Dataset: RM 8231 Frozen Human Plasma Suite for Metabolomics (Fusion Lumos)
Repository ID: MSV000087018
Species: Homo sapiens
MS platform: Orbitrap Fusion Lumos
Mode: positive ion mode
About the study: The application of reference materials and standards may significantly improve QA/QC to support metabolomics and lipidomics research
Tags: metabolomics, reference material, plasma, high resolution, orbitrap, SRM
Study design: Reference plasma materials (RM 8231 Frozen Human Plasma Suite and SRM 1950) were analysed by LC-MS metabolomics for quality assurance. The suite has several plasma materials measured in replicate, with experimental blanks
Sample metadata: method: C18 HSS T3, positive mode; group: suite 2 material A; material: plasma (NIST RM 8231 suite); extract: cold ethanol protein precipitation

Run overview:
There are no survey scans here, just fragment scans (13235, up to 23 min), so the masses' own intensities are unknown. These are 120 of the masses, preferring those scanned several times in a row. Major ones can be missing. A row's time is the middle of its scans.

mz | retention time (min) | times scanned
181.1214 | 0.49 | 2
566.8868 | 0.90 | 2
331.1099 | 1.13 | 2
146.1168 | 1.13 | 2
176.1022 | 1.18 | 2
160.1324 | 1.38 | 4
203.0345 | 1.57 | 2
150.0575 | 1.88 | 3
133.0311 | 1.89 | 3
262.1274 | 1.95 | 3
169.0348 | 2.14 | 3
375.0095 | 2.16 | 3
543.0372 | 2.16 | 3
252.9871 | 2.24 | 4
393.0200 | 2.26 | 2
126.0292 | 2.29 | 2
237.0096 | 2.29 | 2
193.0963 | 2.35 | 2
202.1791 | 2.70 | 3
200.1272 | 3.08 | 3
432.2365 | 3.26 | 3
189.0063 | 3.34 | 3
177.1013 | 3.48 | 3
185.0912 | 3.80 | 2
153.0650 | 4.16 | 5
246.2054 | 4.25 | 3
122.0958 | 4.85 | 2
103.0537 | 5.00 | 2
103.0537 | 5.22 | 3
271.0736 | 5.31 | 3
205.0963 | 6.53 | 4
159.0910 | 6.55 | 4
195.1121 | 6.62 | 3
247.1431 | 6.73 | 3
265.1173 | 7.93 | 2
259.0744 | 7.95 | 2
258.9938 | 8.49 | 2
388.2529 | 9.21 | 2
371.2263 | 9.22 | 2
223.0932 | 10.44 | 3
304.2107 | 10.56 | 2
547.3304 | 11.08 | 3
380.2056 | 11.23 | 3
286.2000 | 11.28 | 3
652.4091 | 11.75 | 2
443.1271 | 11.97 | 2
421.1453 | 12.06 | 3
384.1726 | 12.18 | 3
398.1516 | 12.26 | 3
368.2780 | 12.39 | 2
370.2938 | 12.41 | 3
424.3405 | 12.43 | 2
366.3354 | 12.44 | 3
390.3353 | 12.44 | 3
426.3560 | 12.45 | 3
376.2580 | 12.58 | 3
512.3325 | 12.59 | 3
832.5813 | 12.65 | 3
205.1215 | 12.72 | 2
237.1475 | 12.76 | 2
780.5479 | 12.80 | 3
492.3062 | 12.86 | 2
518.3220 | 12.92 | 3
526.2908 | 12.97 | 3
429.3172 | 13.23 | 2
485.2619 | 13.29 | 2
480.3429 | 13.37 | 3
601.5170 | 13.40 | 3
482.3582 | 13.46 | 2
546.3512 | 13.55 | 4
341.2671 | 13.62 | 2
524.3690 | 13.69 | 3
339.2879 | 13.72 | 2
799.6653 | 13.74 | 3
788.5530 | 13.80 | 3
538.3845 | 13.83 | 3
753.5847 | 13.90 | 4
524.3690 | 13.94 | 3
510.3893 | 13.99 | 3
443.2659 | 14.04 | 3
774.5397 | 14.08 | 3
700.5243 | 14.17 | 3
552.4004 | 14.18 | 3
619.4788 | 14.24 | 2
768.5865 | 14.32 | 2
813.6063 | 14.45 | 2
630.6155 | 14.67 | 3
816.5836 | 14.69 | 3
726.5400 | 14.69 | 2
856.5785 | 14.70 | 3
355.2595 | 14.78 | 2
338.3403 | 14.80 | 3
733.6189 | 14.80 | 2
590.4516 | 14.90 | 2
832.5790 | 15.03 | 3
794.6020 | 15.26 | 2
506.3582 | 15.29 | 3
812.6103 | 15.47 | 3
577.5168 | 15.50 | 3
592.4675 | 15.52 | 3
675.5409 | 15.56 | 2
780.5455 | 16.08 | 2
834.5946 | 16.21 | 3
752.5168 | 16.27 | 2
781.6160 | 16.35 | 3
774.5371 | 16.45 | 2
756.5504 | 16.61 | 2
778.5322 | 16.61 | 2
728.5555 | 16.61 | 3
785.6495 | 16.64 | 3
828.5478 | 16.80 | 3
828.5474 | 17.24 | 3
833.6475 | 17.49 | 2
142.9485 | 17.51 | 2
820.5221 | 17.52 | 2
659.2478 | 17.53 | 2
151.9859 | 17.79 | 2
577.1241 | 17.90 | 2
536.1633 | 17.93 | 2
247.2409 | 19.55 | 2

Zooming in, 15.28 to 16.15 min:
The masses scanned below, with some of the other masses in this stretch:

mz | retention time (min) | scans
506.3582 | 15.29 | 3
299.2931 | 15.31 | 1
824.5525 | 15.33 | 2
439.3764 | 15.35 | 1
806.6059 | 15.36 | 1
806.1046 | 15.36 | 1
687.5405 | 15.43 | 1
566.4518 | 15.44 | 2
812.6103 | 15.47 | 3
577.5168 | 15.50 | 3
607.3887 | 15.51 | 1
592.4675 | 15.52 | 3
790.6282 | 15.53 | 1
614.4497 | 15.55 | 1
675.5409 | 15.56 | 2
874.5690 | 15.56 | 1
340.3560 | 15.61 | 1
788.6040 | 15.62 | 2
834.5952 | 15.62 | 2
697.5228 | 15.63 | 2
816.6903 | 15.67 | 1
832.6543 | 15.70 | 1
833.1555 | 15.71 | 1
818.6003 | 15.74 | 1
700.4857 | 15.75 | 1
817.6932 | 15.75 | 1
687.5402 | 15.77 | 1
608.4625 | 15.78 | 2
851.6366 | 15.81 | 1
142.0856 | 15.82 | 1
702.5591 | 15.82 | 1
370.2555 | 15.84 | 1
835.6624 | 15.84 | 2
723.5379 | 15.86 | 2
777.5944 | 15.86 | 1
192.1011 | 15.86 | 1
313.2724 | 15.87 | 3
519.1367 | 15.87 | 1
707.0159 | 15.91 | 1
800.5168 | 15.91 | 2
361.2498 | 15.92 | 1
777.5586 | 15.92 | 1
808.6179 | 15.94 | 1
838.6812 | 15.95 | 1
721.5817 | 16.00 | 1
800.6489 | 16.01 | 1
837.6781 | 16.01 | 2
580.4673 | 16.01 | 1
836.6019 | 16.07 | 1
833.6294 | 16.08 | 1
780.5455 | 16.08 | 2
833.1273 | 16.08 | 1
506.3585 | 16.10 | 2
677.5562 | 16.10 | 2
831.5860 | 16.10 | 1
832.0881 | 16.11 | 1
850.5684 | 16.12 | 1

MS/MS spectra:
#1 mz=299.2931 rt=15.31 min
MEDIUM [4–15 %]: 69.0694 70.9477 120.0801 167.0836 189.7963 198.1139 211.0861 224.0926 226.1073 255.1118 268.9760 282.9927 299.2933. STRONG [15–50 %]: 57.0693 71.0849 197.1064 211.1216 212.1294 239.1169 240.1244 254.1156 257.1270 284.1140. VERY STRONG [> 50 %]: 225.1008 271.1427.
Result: Ion formula probably C19H39O2+. The call may need more than this one scan.

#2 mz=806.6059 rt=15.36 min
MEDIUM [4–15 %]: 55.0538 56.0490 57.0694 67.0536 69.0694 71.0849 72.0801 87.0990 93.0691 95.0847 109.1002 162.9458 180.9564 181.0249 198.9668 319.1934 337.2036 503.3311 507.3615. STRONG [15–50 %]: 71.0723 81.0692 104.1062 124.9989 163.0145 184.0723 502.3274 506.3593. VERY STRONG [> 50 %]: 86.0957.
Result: Fragments with one fitting formula: 109.1002 C8H13+, 104.1062 C5H14NO+, 95.0847 C7H11+, 86.0957 C5H12N+, 81.0692 C6H9+, 72.0801 C4H10N+, 71.0849 C5H11+, 69.0694 C5H9+, 67.0536 C5H7+, 57.0694 C4H9+, 56.0490 C3H6N+, 55.0538 C4H7+. Commonly read as 104.1062 (choline), though other structures fit.

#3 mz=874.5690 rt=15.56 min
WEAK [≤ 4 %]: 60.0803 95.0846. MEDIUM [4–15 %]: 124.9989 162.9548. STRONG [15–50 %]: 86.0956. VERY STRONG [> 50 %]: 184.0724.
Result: A weak lead: PC 40:5, C48H86NO8P, [M+K]+. Another ion of the same compound would help confirm this. (p = 0.55).
Peaks: 86.0956 C5H12N+ | 162.9548 C2H5KO4P+

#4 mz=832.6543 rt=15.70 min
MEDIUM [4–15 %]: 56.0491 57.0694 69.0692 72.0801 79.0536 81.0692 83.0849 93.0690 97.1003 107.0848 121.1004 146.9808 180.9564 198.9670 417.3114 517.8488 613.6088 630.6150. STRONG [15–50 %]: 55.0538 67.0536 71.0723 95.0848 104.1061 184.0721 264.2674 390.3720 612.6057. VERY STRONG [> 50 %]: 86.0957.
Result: Fragments with one fitting formula: 121.1004 C9H13+, 107.0848 C8H11+, 104.1061 C5H14NO+, 97.1003 C7H13+, 95.0848 C7H11+, 93.0690 C7H9+, 86.0957 C5H12N+, 83.0849 C6H11+, 81.0692 C6H9+, 79.0536 C6H7+, 72.0801 C4H10N+, 69.0692 C5H9+, 67.0536 C5H7+, 57.0694 C4H9+, 56.0491 C3H6N+, 55.0538 C4H7+. Commonly read as 104.1061 (choline), though other structures fit.

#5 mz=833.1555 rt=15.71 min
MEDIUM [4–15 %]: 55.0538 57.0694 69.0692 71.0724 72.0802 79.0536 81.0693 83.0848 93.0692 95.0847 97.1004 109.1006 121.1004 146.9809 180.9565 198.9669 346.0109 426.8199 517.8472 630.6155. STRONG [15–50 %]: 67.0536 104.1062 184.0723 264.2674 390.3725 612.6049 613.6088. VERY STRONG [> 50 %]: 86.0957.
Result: Fragments with one fitting formula: 121.1004 C9H13+, 109.1006 C8H13+, 104.1062 C5H14NO+, 97.1004 C7H13+, 95.0847 C7H11+, 93.0692 C7H9+, 86.0957 C5H12N+, 83.0848 C6H11+, 81.0693 C6H9+, 79.0536 C6H7+, 72.0802 C4H10N+, 69.0692 C5H9+, 67.0536 C5H7+, 57.0694 C4H9+, 55.0538 C4H7+. Commonly read as 104.1062 (choline), though other structures fit.

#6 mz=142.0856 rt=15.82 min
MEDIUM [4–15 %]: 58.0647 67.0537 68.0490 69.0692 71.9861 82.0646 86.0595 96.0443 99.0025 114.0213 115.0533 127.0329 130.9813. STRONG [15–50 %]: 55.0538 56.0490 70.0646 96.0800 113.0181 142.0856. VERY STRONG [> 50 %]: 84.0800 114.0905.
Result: C7H12NO2+; most likely C7H11NO2 as [M+H]+. No structure assigned. (p = 0.86).
Peaks: 55.0538 C4H7+ (loss of C3H5NO2) | 56.0490 C3H6N+ (loss of C4H6O2) | 58.0647 C3H8N+ (loss of C4H4O2) | 67.0537 C5H7+ (loss of C2H5NO2) | 68.0490 C4H6N+ (loss of C3H6O2) | 69.0692 C5H9+ (loss of C2H3NO2) | 70.0646 C4H8N+ (loss of C3H4O2) | 82.0646 C5H8N+ (loss of C2H4O2) | 84.0800 C5H10N+ (loss of C2H2O2) | 86.0595 C4H8NO+ (loss of C3H4O) | 96.0443 C5H6NO+ (loss of C2H6O) | 96.0800 C6H10N+ (loss of CH2O2) | 114.0905 C6H12NO+ (loss of CO) | 142.0856 C7H12NO2+ precursor
Candidates for C7H11NO2 [M+H]+, with the chance of each: 3,5,6,7,8,8a-hexahydro-[1,3]oxazolo[3,4-a]pyridin-1-one, O=C1OCN2CCCCC12, p=0.19 | 4-prop-2-enylmorpholin-3-one, C=CCN1CCOCC1=O, p=0.12 | 6,7,8,8a-tetrahydro-1H-pyrrolo[2,1-c][1,4]oxazin-4-one, O=C1COCC2CCCN12, p=0.09 | other, p=0.60

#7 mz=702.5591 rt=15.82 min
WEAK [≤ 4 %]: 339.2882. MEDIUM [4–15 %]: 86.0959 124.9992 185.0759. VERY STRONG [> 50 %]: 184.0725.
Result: Likely the lipid SM 34:2;O2 (C39H77N2O6P, [M+H]+). The selected precursor is its M+1 isotope peak. (p = 0.81)

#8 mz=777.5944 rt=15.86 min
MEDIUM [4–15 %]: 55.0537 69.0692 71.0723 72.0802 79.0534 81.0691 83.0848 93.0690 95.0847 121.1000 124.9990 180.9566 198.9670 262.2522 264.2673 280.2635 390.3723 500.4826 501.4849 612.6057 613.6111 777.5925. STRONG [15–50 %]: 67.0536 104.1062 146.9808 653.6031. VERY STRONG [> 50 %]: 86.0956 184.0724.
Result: Fragments with one fitting formula: 121.1000 C9H13+, 104.1062 C5H14NO+, 95.0847 C7H11+, 93.0690 C7H9+, 86.0956 C5H12N+, 83.0848 C6H11+, 81.0691 C6H9+, 79.0534 C6H7+, 72.0802 C4H10N+, 69.0692 C5H9+, 67.0536 C5H7+, 55.0537 C4H7+. Commonly read as 104.1062 (choline), though other structures fit.

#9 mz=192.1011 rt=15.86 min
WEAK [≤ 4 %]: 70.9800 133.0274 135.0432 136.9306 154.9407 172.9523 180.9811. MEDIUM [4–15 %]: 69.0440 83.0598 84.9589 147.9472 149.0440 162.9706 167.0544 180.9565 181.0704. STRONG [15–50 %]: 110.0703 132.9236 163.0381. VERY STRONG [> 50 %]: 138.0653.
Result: Ion formula probably C11H14NO2+. The call may need more than this one scan. Much of the strong signal is not assigned to this ion.

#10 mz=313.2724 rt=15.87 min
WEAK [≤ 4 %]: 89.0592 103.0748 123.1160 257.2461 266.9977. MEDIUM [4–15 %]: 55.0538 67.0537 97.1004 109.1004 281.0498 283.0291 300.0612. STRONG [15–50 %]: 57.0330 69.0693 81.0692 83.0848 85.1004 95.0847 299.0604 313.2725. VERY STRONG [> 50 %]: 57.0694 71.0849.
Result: A weak lead: MG 16:0, C19H38O4, [M+H-H2O]+. (p = 0.63).
Peaks: 55.0538 C4H7+ | 57.0330 C3H5O+ | 57.0694 C4H9+ | 67.0537 C5H7+ | 69.0693 C5H9+ | 71.0849 C5H11+ | 81.0692 C6H9+ | 83.0848 C6H11+ | 85.1004 C6H13+ | 95.0847 C7H11+ | 97.1004 C7H13+ | 109.1004 C8H13+ | 313.2725 C19H37O3+ precursor

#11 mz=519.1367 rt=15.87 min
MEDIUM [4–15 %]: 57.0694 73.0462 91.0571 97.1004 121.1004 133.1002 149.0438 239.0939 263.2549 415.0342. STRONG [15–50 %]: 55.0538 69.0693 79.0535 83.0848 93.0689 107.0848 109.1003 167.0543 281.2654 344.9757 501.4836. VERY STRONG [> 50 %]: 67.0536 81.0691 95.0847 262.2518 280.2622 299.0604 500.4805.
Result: Reads as siloxane background ion. A better scan would help confirm this. (p = 0.93)

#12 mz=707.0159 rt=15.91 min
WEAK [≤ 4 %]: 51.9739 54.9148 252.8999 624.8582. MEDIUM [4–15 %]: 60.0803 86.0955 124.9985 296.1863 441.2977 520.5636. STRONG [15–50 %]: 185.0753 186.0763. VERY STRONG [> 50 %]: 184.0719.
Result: Fragments with one fitting formula: 86.0955 C5H12N+, 60.0803 C3H10N+.

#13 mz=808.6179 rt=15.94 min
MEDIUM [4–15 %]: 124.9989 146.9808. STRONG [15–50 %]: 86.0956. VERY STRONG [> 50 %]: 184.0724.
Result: Ion formula probably C47H87NO7P+.
Peaks: 86.0956 C5H12N+ | 124.9989 C2H6O4P+ | 184.0724 C5H15NO4P+

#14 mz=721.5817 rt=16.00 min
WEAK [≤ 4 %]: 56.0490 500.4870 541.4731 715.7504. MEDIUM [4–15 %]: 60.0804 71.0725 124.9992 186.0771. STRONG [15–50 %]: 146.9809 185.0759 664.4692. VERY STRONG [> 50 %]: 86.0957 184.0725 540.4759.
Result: Ion formula probably C39H82N2O7P+. (p = 0.61).
Peaks: 60.0804 C3H10N+ | 86.0957 C5H12N+ | 124.9992 C2H6O4P+ | 184.0725 C5H15NO4P+

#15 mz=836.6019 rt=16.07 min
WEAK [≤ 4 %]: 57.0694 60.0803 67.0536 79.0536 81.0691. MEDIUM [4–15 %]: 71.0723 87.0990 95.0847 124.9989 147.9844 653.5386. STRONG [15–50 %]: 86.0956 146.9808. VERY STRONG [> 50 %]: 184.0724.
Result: A weak lead: PC 40:6, C48H84NO8P, [M+H]+. The selected precursor is its M+2 isotope peak. (p = 0.56)

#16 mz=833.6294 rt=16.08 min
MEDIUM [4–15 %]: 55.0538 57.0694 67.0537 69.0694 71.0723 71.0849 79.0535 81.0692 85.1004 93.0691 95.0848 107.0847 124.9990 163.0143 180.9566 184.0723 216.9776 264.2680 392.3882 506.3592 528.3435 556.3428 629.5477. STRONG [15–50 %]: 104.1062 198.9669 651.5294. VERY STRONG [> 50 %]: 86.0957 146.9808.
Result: Fragments with one fitting formula: 107.0847 C8H11+, 104.1062 C5H14NO+, 95.0848 C7H11+, 93.0691 C7H9+, 86.0957 C5H12N+, 85.1004 C6H13+, 81.0692 C6H9+, 79.0535 C6H7+, 71.0849 C5H11+, 69.0694 C5H9+, 67.0537 C5H7+, 57.0694 C4H9+, 55.0538 C4H7+. Commonly read as 104.1062 (choline), though other structures fit.

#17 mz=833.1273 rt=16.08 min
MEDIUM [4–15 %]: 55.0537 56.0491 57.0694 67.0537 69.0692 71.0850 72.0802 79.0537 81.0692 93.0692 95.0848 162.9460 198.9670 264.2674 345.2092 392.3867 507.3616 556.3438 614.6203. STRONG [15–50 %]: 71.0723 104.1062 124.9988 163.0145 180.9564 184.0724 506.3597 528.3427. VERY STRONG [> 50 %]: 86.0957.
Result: Fragments with one fitting formula: 104.1062 C5H14NO+, 95.0848 C7H11+, 93.0692 C7H9+, 86.0957 C5H12N+, 81.0692 C6H9+, 79.0537 C6H7+, 72.0802 C4H10N+, 71.0850 C5H11+, 69.0692 C5H9+, 67.0537 C5H7+, 57.0694 C4H9+, 56.0491 C3H6N+, 55.0537 C4H7+. Commonly read as 104.1062 (choline), though other structures fit.

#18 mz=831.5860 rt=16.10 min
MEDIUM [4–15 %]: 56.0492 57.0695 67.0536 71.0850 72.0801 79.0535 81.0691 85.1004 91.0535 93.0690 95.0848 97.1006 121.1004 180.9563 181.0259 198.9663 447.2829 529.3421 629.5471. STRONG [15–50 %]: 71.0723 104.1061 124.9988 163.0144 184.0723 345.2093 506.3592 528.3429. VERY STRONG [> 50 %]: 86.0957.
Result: Fragments with one fitting formula: 104.1061 C5H14NO+, 95.0848 C7H11+, 93.0690 C7H9+, 91.0535 C7H7+, 86.0957 C5H12N+, 81.0691 C6H9+, 79.0535 C6H7+, 72.0801 C4H10N+, 71.0850 C5H11+, 67.0536 C5H7+, 57.0695 C4H9+, 56.0492 C3H6N+. Commonly read as 104.1061 (choline), though other structures fit.

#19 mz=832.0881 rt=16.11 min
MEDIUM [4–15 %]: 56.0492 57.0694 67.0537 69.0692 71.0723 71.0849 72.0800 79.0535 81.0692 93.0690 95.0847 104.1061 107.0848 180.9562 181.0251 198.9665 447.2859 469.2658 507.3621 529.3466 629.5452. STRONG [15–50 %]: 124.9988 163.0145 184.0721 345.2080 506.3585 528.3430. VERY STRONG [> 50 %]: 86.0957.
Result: Fragments with one fitting formula: 104.1061 C5H14NO+, 95.0847 C7H11+, 93.0690 C7H9+, 86.0957 C5H12N+, 81.0692 C6H9+, 79.0535 C6H7+, 72.0800 C4H10N+, 71.0849 C5H11+, 67.0537 C5H7+, 57.0694 C4H9+, 56.0492 C3H6N+.

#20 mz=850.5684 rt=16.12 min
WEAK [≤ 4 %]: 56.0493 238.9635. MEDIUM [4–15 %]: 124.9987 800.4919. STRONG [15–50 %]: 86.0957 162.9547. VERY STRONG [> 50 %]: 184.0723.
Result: A weak lead: PC 38:3, C46H86NO8P, [M+K]+. Another ion of the same compound would help confirm this. (p = 0.61).
Peaks: 86.0957 C5H12N+ | 162.9547 C2H5KO4P+

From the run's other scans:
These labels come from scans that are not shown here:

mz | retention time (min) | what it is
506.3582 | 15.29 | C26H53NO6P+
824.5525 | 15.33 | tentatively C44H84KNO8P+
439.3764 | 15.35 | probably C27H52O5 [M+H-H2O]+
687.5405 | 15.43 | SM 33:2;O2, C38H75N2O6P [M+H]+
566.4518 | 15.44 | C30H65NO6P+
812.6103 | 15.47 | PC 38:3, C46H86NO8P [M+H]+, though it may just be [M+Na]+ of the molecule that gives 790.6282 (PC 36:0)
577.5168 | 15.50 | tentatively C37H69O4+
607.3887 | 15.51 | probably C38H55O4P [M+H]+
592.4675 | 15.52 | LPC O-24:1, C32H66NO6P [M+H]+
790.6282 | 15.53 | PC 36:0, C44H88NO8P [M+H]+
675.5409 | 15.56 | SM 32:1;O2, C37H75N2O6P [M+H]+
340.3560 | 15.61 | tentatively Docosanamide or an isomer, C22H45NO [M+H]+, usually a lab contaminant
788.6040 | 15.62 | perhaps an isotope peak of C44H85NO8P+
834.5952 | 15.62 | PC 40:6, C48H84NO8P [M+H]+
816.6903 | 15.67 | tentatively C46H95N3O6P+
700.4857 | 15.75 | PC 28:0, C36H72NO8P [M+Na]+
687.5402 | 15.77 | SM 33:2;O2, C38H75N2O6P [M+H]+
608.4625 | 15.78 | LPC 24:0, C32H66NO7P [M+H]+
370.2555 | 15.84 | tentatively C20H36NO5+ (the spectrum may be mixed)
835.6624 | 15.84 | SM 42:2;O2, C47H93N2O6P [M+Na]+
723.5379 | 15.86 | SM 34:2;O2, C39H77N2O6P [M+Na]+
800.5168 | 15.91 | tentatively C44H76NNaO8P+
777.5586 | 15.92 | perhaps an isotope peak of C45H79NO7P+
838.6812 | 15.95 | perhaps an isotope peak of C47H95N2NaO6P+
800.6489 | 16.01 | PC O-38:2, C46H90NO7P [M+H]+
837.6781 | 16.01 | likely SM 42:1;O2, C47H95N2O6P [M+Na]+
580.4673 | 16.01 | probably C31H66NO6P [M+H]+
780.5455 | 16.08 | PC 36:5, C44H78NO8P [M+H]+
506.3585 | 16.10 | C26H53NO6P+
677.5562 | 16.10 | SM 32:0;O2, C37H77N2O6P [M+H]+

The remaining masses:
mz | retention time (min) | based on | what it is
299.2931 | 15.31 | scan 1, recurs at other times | tentatively C19H39O2+ (perhaps background, or a peak's tail)
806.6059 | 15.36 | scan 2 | unlabelled
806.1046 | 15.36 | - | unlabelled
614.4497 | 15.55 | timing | probably [M+Na]+ of the molecule that gives 592.4675 (LPC O-24:1)
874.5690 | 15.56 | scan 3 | tentatively PC 40:5, C48H86NO8P [M+K]+
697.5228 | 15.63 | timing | probably [M+Na]+ of the molecule that gives 675.5409 (SM 32:1;O2)
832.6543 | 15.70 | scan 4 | unlabelled
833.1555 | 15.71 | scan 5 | unlabelled
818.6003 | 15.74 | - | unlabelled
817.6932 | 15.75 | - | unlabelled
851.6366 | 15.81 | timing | probably [M+K]+ of the molecule that gives 835.6624 (SM 42:2;O2)
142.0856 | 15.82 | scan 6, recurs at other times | probably C7H11NO2 [M+H]+ (perhaps background, or a peak's tail)
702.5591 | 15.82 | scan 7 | perhaps an isotope peak of C39H78N2O6P+
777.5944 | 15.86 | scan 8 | unlabelled
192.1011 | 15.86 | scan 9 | tentatively C11H14NO2+ (the spectrum may be mixed)
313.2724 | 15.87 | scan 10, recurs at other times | tentatively MG 16:0, C19H38O4 [M+H-H2O]+ (perhaps background, or a peak's tail)
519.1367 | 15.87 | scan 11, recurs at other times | probably a siloxane background ion (perhaps background, or a peak's tail)
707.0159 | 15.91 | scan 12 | unlabelled
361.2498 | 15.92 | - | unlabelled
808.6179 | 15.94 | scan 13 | tentatively C47H87NO7P+
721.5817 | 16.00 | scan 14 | tentatively C39H82N2O7P+
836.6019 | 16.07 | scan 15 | perhaps an isotope peak of C48H85NO8P+
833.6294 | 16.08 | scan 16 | unlabelled
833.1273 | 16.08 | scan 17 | unlabelled
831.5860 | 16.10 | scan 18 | unlabelled
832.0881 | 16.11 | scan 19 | unlabelled
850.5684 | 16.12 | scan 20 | tentatively PC 38:3, C46H86NO8P [M+K]+

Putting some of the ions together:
- At 15.52 min, 2 masses probably come from one molecule, LPC O-24:1 (C32H66NO6P): 592.4675 [M+H]+ and 614.4497 [M+Na]+.
- At 15.56 min, 2 masses probably come from one molecule, SM 32:1;O2 (C37H75N2O6P): 675.5409 [M+H]+ and 697.5228 [M+Na]+.
- At 15.84 min, 2 masses probably come from one molecule, SM 42:2;O2 (C47H93N2O6P): 835.6624 [M+Na]+ and 851.6366 [M+K]+.